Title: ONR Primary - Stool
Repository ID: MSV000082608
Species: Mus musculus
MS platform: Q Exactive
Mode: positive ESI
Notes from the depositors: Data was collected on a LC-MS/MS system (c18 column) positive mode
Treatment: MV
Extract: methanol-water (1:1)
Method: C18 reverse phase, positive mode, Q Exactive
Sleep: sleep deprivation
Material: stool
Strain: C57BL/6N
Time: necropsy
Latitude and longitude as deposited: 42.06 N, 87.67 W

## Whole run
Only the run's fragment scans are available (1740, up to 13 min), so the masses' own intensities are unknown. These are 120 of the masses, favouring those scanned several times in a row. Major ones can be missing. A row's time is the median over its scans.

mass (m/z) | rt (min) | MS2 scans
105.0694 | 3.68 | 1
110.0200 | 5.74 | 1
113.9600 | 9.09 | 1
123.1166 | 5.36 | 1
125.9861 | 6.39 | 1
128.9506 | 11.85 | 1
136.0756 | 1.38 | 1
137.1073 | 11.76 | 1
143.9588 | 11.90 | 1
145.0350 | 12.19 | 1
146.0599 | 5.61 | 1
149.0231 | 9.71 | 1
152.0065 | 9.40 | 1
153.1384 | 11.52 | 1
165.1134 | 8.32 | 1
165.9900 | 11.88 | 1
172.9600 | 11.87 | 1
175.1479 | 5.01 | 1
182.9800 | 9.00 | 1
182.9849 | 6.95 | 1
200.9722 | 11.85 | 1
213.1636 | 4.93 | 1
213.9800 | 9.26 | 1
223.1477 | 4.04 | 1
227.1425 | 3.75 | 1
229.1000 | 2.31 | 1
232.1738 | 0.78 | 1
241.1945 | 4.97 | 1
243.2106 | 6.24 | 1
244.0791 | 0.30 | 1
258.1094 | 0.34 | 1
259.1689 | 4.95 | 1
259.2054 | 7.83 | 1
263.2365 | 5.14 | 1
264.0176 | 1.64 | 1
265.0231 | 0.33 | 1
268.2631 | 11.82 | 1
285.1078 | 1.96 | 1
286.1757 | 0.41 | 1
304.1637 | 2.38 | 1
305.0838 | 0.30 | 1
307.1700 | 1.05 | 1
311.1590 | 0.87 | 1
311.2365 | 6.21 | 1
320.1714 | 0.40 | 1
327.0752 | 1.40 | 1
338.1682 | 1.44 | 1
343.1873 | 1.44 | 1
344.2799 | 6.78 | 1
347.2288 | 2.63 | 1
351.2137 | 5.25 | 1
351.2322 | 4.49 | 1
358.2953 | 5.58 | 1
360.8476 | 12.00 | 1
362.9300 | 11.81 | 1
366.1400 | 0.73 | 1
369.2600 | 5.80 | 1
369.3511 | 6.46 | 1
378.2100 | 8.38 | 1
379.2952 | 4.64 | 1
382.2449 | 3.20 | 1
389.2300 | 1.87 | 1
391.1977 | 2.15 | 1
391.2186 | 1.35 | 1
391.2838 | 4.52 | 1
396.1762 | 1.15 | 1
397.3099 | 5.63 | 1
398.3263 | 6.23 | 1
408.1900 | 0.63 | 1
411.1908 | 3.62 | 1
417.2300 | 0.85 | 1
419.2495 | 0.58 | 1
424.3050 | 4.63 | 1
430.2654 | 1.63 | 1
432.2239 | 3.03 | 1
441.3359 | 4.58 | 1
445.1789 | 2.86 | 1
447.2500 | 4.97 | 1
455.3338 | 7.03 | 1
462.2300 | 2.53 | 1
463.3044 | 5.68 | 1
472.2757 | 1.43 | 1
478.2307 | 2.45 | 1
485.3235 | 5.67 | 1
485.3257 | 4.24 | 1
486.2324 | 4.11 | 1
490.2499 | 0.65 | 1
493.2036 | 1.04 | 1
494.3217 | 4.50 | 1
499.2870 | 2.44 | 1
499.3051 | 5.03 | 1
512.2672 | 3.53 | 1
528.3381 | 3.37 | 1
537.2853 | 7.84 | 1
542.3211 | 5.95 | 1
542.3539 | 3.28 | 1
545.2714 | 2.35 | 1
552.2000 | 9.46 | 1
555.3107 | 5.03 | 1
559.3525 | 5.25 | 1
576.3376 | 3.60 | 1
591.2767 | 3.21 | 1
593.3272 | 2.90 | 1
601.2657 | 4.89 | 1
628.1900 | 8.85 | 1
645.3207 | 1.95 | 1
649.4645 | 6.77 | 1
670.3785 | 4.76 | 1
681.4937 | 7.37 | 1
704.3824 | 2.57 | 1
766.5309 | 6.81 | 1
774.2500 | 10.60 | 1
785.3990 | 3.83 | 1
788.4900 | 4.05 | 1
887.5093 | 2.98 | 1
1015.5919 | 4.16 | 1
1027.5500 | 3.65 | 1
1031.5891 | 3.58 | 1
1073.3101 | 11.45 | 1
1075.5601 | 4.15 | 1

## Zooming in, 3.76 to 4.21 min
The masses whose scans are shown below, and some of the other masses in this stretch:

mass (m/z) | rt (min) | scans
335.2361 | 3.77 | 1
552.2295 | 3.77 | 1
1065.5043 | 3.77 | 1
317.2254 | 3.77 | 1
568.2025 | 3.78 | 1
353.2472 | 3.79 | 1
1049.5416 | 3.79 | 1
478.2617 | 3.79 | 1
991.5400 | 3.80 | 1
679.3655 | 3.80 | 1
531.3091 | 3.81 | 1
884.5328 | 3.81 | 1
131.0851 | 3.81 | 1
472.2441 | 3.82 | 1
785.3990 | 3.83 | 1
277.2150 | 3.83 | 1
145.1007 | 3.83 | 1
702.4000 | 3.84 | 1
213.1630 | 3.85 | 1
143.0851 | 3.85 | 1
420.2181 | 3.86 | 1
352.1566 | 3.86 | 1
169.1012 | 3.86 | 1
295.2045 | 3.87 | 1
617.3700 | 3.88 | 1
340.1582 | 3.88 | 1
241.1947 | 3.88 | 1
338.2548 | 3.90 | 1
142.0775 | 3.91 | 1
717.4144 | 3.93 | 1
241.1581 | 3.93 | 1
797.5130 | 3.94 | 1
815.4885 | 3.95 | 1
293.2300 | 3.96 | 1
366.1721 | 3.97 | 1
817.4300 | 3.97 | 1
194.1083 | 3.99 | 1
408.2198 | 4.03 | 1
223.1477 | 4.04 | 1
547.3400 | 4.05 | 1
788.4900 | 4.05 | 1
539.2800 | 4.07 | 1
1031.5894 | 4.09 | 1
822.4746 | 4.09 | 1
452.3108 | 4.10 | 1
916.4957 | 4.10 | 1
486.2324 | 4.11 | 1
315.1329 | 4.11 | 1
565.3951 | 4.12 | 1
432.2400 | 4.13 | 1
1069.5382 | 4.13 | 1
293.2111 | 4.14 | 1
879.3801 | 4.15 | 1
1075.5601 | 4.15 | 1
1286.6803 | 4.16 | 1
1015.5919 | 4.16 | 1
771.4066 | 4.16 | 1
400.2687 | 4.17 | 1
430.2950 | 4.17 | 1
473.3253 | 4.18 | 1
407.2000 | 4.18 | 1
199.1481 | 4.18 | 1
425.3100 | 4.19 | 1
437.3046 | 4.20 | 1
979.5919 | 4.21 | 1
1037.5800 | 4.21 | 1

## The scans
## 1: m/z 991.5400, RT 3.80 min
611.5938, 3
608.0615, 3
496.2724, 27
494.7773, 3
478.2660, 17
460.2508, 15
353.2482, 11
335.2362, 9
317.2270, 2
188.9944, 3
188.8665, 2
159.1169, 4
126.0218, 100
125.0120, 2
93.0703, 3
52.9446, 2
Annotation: Tentative composition C52H83N2O12S2+.
Assigned peaks: 496.2724 C26H42NO6S+; 460.2508 C26H38NO4S+; 353.2482 C24H33O2+; 126.0218 C2H8NO3S+

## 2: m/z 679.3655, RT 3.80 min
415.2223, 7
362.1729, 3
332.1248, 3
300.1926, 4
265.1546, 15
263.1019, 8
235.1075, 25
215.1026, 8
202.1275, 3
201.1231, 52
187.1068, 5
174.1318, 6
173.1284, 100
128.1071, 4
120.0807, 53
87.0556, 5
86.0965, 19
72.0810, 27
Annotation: Small ions: 173.1284 C8H17N2O2+, 120.0807 C8H10N+, 86.0965 C5H12N+, 72.0810 C4H10N+. Often a marker: 120.0807 (phenylalanine immonium), 86.0965 (leucine or isoleucine immonium); isomers are possible. Formula candidates: C32H51N6O10+, score 0.09.

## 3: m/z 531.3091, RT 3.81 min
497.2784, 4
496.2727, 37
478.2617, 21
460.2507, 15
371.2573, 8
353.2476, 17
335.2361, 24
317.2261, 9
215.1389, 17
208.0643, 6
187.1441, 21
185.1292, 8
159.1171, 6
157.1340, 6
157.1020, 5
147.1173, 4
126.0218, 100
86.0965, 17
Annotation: Tentative composition C26H47N2O7S+.
Assigned peaks: 496.2727 C26H42NO6S+; 478.2617 C26H40NO5S+; 460.2507 C26H38NO4S+; 371.2573 C24H35O3+; 215.1389 C10H19N2O3+; 208.0643 C7H14NO4S+; 187.1441 C9H19N2O2+; 185.1292 C9H17N2O2+; 159.1171 C12H15+; 157.1340 C8H17N2O+; 157.1020 C12H13+; 147.1173 C11H15+; 126.0218 C2H8NO3S+; 86.0965 C5H12N+
Chance of each structure for C26H43NO7S [M+NH4]+: 0.14 CC(CCC(=O)NCCS(=O)(=O)O)C1CCC2C3C(=O)C(O)C4CC(O)CCC4(C)C3CCC12C (in silico); 0.86 none of these

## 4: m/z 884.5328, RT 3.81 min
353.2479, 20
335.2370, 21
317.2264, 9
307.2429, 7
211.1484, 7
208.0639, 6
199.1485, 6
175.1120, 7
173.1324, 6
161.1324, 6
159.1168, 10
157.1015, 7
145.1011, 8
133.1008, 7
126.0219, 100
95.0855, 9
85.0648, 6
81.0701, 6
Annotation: Small ions: 173.1324 C13H17+, 161.1324 C12H17+, 159.1168 C12H15+, 157.1015 C12H13+, 145.1011 C11H13+, 133.1008 C10H13+, 95.0855 C7H11+, 85.0648 C5H9O+, 81.0701 C6H9+.

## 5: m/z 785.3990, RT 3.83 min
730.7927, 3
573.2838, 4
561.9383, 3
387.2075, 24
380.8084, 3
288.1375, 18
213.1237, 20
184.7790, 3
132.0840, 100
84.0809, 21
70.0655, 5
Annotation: Likely formula C38H56N8O8S ([M+H]+, ion C38H57N8O8S+).
Assigned peaks: 132.0840 C6H14NS+; 84.0809 C5H10N+; 70.0655 C4H8N+
Chance of each structure for C38H56N8O8S [M+H]+: 0.10 CSCCC(C(=O)NC(CCC(N)=O)C(=O)NC(C(=O)NC(Cc1c[nH]c2ccccc12)C(=O)N1CCCC1C(=O)N1CCCC1C(=O)O)C(C)C)N(C)C (in silico); 0.90 none of these

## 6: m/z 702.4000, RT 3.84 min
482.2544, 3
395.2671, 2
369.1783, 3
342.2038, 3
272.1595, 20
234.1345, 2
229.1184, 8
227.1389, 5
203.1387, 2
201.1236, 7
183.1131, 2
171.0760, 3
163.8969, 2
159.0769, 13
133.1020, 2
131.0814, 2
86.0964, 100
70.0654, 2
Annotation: Small ions: 86.0964 C5H12N+. Often a marker: 86.0964 (leucine or isoleucine immonium); isomers are possible.

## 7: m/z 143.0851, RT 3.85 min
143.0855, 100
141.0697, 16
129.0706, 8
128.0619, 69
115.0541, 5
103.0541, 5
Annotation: The ion is C11H11+.
Assigned peaks: 143.0855 C11H11+ (precursor); 129.0706 C10H9+; 128.0619 C10H8+•; 115.0541 C9H7+; 103.0541 C8H7+

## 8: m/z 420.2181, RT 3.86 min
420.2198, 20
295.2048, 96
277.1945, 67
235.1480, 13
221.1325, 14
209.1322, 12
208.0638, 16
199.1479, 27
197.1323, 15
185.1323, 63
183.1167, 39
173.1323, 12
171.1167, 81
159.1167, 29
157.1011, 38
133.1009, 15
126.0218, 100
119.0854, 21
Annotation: Small ions: 173.1323 C13H17+, 171.1167 C13H15+, 159.1167 C12H15+, 157.1011 C12H13+, 133.1009 C10H13+, 119.0854 C9H11+. Formula candidates: C23H34NO4S+, score 0.21.

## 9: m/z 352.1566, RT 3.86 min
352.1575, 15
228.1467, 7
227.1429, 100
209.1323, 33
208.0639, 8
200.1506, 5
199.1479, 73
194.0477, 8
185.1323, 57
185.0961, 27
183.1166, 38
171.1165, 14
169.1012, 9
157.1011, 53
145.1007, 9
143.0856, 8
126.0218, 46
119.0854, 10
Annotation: Tentative composition C18H26NO4S+.
Assigned peaks: 352.1575 C18H26NO4S+ (precursor); 227.1429 C16H19O+; 209.1323 C16H17+; 208.0639 C7H14NO4S+; 199.1479 C15H19+; 194.0477 C6H12NO4S+; 185.1323 C14H17+; 185.0961 C13H13O+; 183.1166 C14H15+; 171.1165 C13H15+; 169.1012 C13H13+; 157.1011 C12H13+; 145.1007 C11H13+; 143.0856 C11H11+; 126.0218 C2H8NO3S+; 119.0854 C9H11+

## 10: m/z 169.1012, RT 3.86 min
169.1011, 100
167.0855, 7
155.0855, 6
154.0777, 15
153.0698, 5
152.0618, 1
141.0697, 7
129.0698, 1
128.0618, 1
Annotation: The ion is C13H13+.
Assigned peaks: 169.1011 C13H13+ (precursor); 155.0855 C12H11+; 154.0777 C12H10+•; 153.0698 C12H9+; 141.0697 C11H9+; 129.0698 C10H9+

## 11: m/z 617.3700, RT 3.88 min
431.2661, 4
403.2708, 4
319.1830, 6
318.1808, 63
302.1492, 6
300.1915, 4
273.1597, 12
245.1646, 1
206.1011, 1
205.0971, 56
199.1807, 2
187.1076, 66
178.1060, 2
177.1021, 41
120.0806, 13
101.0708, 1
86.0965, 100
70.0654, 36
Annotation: Small ions: 120.0806 C8H10N+, 86.0965 C5H12N+, 70.0654 C4H8N+. Often a marker: 86.0965 (leucine or isoleucine immonium), 70.0654 (proline immonium); isomers are possible.

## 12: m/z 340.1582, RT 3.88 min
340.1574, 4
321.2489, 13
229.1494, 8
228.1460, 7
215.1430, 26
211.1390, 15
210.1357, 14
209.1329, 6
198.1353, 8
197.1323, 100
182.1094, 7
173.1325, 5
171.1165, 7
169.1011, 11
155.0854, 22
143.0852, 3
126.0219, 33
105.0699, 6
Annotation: Small ions: 171.1165 C13H15+, 169.1011 C13H13+, 155.0854 C12H11+, 105.0699 C8H9+. Formula candidates: C17H26NO4S+, score 0.20.

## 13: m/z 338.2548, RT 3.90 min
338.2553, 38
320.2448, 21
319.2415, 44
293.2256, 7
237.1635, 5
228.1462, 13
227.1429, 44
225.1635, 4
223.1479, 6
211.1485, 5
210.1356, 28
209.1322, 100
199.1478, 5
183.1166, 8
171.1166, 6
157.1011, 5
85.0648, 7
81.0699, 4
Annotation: Small ions: 171.1166 C13H15+, 85.0648 C5H9O+.

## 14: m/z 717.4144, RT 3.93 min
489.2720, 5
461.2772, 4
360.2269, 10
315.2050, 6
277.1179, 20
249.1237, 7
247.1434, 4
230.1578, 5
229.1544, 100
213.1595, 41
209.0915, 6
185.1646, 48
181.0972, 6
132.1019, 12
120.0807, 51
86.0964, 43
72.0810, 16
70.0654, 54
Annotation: Likely formula C36H56N6O9 ([M+H]+, ion C36H57N6O9+).
Assigned peaks: 360.2269 C20H30N3O3+; 277.1179 C14H17N2O4+; 249.1237 C13H17N2O3+; 247.1434 C14H19N2O2+; 229.1544 C11H21N2O3+; 213.1595 C11H21N2O2+; 209.0915 C10H13N2O3+; 185.1646 C10H21N2O+; 181.0972 C9H13N2O2+; 132.1019 C6H14NO2+; 120.0807 C8H10N+; 86.0964 C5H12N+; 72.0810 C4H10N+; 70.0654 C4H8N+

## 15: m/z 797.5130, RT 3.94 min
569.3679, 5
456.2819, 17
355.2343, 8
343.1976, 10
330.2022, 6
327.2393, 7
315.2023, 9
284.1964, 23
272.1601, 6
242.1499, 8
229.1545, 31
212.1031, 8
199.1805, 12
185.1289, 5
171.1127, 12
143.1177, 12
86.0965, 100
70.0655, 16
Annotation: Small ions: 171.1127 C8H15N2O2+, 143.1177 C7H15N2O+, 86.0965 C5H12N+, 70.0655 C4H8N+. Often a marker: 86.0965 (leucine or isoleucine immonium), 70.0655 (proline immonium); isomers are possible.

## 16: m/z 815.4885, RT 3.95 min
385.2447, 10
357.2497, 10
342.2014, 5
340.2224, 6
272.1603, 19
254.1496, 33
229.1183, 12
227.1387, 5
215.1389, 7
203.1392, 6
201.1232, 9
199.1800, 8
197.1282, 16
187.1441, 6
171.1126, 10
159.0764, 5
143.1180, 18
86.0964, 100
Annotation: Tentative composition C37H67N8O12+.
Assigned peaks: 342.2014 C16H28N3O5+; 340.2224 C17H30N3O4+; 272.1603 C12H22N3O4+; 254.1496 C12H20N3O3+; 229.1183 C10H17N2O4+; 227.1387 C11H19N2O3+; 215.1389 C10H19N2O3+; 203.1392 C9H19N2O3+; 201.1232 C9H17N2O3+; 199.1800 C11H23N2O+; 197.1282 C10H17N2O2+; 187.1441 C9H19N2O2+; 171.1126 C8H15N2O2+; 159.0764 C6H11N2O3+; 143.1180 C7H15N2O+; 86.0964 C5H12N+

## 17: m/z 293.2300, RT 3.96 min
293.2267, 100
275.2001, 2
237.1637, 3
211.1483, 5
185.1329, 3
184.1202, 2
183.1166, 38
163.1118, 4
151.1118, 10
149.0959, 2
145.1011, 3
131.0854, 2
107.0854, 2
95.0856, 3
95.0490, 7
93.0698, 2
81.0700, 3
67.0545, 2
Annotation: Small ions: 107.0854 C8H11+, 95.0856 C7H11+, 93.0698 C7H9+, 81.0700 C6H9+, 67.0545 C5H7+.

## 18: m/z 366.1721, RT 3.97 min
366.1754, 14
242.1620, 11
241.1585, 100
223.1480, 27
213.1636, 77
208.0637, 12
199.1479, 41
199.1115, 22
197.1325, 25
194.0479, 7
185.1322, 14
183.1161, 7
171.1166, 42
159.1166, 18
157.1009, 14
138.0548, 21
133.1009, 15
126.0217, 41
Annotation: Formula candidates: C19H28NO4S+, score 0.60. The first would be C19H27NO4S as [M+H]+. If C19H28NO4S+: fragments: 241.1585 C17H21O+, 223.1480 C17H19+, 213.1636 C16H21+, 208.0637 C7H14NO4S+, 199.1479 C15H19+, 199.1115 C14H15O+, 197.1325 C15H17+, 194.0479 C6H12NO4S+, 185.1322 C14H17+, 183.1161 C14H15+, 171.1166 C13H15+, 159.1166 C12H15+, 157.1009 C12H13+, 138.0548 C7H8NO2+, 133.1009 C10H13+, 126.0217 C2H8NO3S+.

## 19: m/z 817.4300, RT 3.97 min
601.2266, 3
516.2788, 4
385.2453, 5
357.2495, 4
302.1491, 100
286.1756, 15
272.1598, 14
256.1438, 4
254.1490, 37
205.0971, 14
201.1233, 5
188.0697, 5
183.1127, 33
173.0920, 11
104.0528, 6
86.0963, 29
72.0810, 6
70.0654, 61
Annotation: Tentative composition C35H61N8O14+. The call may need more than this one scan.
Assigned peaks: 302.1491 C16H20N3O3+; 286.1756 C13H24N3O4+; 272.1598 C12H22N3O4+; 254.1490 C12H20N3O3+; 205.0971 C11H13N2O2+; 201.1233 C9H17N2O3+; 188.0697 C11H10NO2+; 183.1127 C9H15N2O2+; 173.0920 C7H13N2O3+; 86.0963 C5H12N+; 72.0810 C4H10N+; 70.0654 C4H8N+

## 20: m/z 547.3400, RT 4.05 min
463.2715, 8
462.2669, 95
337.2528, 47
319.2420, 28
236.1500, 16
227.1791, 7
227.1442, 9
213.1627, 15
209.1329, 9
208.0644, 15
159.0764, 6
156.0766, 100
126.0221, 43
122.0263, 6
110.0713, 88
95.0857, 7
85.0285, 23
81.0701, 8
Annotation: Tentative composition C27H51N2O7S+.
Assigned peaks: 462.2669 C26H40NO4S+; 236.1500 C10H22NO5+; 227.1791 C17H23+; 213.1627 C16H21+; 209.1329 C16H17+; 208.0644 C7H14NO4S+; 159.0764 C6H11N2O3+; 126.0221 C2H8NO3S+; 122.0263 C3H8NO2S+; 95.0857 C7H11+; 85.0285 C4H5O2+; 81.0701 C6H9+

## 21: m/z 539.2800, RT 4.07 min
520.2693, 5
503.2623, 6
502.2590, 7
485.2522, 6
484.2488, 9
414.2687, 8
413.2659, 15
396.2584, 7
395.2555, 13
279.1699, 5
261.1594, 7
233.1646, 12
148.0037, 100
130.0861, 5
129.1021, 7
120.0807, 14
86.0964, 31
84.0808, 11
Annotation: Tentative composition C22H40N6NaO8+. The call may need more than this one scan.
Assigned peaks: 414.2687 C17H37N5NaO5+; 279.1699 C15H23N2O3+; 261.1594 C15H21N2O2+; 233.1646 C14H21N2O+; 130.0861 C6H12NO2+; 129.1021 C6H13N2O+; 120.0807 C8H10N+; 86.0964 C5H12N+; 84.0808 C5H10N+

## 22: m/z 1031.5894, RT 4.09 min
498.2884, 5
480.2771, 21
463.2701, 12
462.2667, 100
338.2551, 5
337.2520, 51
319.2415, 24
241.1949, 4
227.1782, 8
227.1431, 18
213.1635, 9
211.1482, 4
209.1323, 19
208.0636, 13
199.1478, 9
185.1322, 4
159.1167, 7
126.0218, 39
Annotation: The ion is C52H91N2O14S2+. Likely class: Steroids and steroid derivatives.
Assigned peaks: 480.2771 C26H42NO5S+; 462.2667 C26H40NO4S+; 241.1949 C18H25+; 227.1782 C17H23+; 227.1431 C16H19O+; 213.1635 C16H21+; 211.1482 C16H19+; 208.0636 C7H14NO4S+; 199.1478 C15H19+; 185.1322 C14H17+; 159.1167 C12H15+; 126.0218 C2H8NO3S+

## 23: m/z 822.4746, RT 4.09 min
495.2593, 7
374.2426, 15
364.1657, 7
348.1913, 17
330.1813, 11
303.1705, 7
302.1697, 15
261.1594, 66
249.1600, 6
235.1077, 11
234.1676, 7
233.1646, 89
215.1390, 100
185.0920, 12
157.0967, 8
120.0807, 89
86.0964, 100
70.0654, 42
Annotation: Likely formula C43H63N7O9 ([M+H]+, ion C43H64N7O9+).
Assigned peaks: 374.2426 C21H32N3O3+; 364.1657 C21H22N3O3+; 348.1913 C18H26N3O4+; 330.1813 C18H24N3O3+; 261.1594 C15H21N2O2+; 249.1600 C14H21N2O2+; 235.1077 C12H15N2O3+; 233.1646 C14H21N2O+; 215.1390 C10H19N2O3+; 185.0920 C8H13N2O3+; 157.0967 C7H13N2O2+; 120.0807 C8H10N+; 86.0964 C5H12N+; 70.0654 C4H8N+

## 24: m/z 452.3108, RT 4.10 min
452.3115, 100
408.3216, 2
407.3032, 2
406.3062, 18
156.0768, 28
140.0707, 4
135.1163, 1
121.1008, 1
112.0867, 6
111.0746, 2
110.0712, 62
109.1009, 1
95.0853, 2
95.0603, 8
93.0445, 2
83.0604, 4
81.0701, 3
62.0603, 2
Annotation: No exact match. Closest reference: FA 18:2 amide of histidine ([M+H]+ 418.3064), shifted by +34.0055 (+H2O2). Formula C24H41N3O5, [M+H]+. Suggests two hydroxyls across a double bond. Treat the relationship as a lead only.
Assigned peaks: 452.3115 C24H42N3O5+ (precursor); 406.3062 C23H40N3O3+; 156.0768 C6H10N3O2+; 112.0867 C5H10N3+; 110.0712 C5H8N3+; 95.0853 C7H11+; 95.0603 C5H7N2+; 93.0445 C5H5N2+; 83.0604 C4H7N2+; 81.0701 C6H9+

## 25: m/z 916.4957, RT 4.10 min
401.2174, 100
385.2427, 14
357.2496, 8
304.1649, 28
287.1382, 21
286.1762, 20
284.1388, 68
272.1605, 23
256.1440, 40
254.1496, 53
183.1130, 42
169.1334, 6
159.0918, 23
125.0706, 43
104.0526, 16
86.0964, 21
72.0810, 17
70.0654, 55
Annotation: Small ions: 169.1334 C9H17N2O+, 159.0918 C10H11N2+, 125.0706 C6H9N2O+, 86.0964 C5H12N+, 72.0810 C4H10N+, 70.0654 C4H8N+. Often a marker: 159.0918 (tryptophan immonium), 86.0964 (leucine or isoleucine immonium), 70.0654 (proline immonium); isomers are possible.

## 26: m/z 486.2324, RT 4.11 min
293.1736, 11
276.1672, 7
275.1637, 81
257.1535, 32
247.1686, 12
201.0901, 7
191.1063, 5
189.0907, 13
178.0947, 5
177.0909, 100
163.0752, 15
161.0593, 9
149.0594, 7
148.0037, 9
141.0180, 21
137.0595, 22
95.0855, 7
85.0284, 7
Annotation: Likely formula C23H32O10 ([M+NH4]+, ion C23H36NO10+).
Assigned peaks: 293.1736 C17H25O4+; 275.1637 C17H23O3+; 257.1535 C17H21O2+; 247.1686 C16H23O2+; 201.0901 C13H13O2+; 191.1063 C12H15O2+; 189.0907 C12H13O2+; 177.0909 C11H13O2+; 163.0752 C10H11O2+; 161.0593 C10H9O2+; 149.0594 C9H9O2+; 141.0180 C6H5O4+; 137.0595 C8H9O2+; 95.0855 C7H11+; 85.0284 C4H5O2+

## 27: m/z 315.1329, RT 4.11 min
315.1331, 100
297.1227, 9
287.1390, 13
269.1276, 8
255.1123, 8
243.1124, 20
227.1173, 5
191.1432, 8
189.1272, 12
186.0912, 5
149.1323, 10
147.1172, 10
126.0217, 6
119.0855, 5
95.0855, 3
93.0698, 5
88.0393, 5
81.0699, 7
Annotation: Tentative composition C17H19N2O4+.
Assigned peaks: 315.1331 C17H19N2O4+ (precursor); 297.1227 C17H17N2O3+; 287.1390 C16H19N2O3+; 269.1276 C16H17N2O2+; 255.1123 C15H15N2O2+; 243.1124 C14H15N2O2+; 227.1173 C14H15N2O+; 189.1272 C13H17O+; 186.0912 C12H12NO+; 147.1172 C11H15+; 119.0855 C9H11+; 95.0855 C7H11+; 93.0698 C7H9+; 88.0393 C3H6NO2+; 81.0699 C6H9+

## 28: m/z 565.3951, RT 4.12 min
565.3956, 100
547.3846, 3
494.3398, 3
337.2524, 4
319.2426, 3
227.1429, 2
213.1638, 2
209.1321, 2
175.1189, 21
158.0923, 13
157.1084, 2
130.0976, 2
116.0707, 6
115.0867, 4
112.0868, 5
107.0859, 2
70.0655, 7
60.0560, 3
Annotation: [M+H]+ of Arg-CA (C30H52N4O6); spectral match. CC(CCC(=O)NC(CCCN=C(N)N)C(=O)O)C1CCC2C3C(O)CC4CC(O)CCC4(C)C3CC(O)C12C.
Assigned peaks: 565.3956 C30H53N4O6+ (precursor); 547.3846 C30H51N4O5+; 227.1429 C16H19O+; 213.1638 C16H21+; 209.1321 C16H17+; 175.1189 C6H15N4O2+ from *NC(CCCN=C(N)N)C(=O)O; 158.0923 C6H12N3O2+ from *C(CCCN=C(N)N)C(=O)O; 130.0976 C5H12N3O+; 116.0707 C5H10NO2+; 115.0867 C5H11N2O+; 112.0868 C5H10N3+; 107.0859 C8H11+; 70.0655 C4H8N+

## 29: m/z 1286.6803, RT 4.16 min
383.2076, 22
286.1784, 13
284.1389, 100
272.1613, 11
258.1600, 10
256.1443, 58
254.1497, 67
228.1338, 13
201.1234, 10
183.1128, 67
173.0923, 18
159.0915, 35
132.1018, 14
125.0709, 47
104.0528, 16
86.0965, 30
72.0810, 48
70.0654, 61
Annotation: Small ions: 173.0923 C7H13N2O3+, 159.0915 C10H11N2+, 132.1018 C6H14NO2+, 125.0709 C6H9N2O+, 86.0965 C5H12N+, 72.0810 C4H10N+, 70.0654 C4H8N+. Often a marker: 159.0915 (tryptophan immonium), 86.0965 (leucine or isoleucine immonium), 70.0654 (proline immonium); isomers are possible.

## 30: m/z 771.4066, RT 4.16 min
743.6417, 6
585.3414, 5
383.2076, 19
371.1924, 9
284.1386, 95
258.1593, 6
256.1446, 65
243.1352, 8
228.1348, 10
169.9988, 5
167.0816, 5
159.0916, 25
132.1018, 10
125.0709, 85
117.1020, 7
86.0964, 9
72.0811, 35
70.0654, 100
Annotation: Small ions: 159.0916 C10H11N2+, 132.1018 C6H14NO2+, 125.0709 C6H9N2O+, 117.1020 C5H13N2O+, 86.0964 C5H12N+, 72.0811 C4H10N+, 70.0654 C4H8N+. Often a marker: 159.0916 (tryptophan immonium), 70.0654 (proline immonium); isomers are possible.

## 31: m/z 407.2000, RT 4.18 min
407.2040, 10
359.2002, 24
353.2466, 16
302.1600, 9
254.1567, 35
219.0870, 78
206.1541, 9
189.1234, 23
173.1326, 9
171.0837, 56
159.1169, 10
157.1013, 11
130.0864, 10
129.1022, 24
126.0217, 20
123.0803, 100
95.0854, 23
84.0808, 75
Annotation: Small ions: 173.1326 C13H17+, 159.1169 C12H15+, 157.1013 C12H13+, 130.0864 C6H12NO2+, 129.1022 C6H13N2O+, 123.0803 C8H11O+, 95.0854 C7H11+, 84.0808 C5H10N+. Often a marker: 84.0808 (lysine or pipecolate immonium); isomers are possible.

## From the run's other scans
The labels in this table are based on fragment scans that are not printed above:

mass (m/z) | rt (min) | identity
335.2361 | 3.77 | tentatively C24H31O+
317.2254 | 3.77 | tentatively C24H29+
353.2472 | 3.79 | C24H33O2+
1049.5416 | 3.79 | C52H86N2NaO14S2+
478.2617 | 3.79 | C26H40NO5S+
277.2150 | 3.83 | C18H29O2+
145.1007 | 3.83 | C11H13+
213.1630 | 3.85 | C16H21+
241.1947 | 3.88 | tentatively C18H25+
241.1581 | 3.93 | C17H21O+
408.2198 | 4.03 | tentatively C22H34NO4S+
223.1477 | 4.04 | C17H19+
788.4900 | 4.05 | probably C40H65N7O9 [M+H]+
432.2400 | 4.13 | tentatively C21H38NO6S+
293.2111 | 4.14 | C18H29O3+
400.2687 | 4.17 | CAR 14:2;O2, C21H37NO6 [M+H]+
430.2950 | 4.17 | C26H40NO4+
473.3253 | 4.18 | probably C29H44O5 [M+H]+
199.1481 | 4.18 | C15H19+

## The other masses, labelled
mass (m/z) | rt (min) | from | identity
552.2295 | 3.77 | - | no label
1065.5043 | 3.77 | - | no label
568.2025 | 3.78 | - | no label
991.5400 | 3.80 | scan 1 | tentatively C52H83N2O12S2+
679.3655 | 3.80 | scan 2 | no label
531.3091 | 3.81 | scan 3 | tentatively C26H47N2O7S+
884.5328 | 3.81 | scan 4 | no label
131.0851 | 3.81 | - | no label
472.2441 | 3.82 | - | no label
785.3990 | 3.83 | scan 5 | probably C38H56N8O8S [M+H]+
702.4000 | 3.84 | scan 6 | no label
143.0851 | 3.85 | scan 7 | C11H11+
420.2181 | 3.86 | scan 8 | no label
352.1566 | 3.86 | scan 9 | tentatively C18H26NO4S+
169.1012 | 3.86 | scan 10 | C13H13+
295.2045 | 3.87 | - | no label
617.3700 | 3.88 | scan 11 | no label
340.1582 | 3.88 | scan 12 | no label
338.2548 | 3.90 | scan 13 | no label
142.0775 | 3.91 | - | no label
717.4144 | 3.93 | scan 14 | probably C36H56N6O9 [M+H]+
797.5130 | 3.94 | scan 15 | no label
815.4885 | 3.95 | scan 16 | tentatively C37H67N8O12+
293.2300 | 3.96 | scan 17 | no label
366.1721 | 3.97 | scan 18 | no label
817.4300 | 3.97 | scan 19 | tentatively C35H61N8O14+
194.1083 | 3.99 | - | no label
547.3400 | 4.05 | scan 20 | tentatively C27H51N2O7S+
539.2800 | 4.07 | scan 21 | tentatively C22H40N6NaO8+
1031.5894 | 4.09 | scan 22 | C52H91N2O14S2+
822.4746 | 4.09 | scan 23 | probably C43H63N7O9 [M+H]+
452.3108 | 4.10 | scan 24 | probably C24H41N3O5 [M+H]+
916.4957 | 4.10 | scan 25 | no label
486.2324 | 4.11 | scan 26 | probably C23H32O10 [M+NH4]+
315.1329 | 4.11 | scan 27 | tentatively C17H19N2O4+
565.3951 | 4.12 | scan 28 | putatively Arg-CA, C30H52N4O6 [M+H]+
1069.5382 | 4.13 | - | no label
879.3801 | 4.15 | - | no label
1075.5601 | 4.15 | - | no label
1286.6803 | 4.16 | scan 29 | no label
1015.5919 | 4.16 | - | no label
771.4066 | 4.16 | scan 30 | no label
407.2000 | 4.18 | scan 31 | no label
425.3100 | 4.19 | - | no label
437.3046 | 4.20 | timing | probably [M+H-2H2O]+ of the molecule that gives 473.3253 (C29H44O5)
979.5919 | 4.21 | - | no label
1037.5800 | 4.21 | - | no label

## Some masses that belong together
- At 4.18 min, 2 masses probably come from one molecule, C29H44O5: 473.3253 [M+H]+ and 437.3046 [M+H-2H2O]+.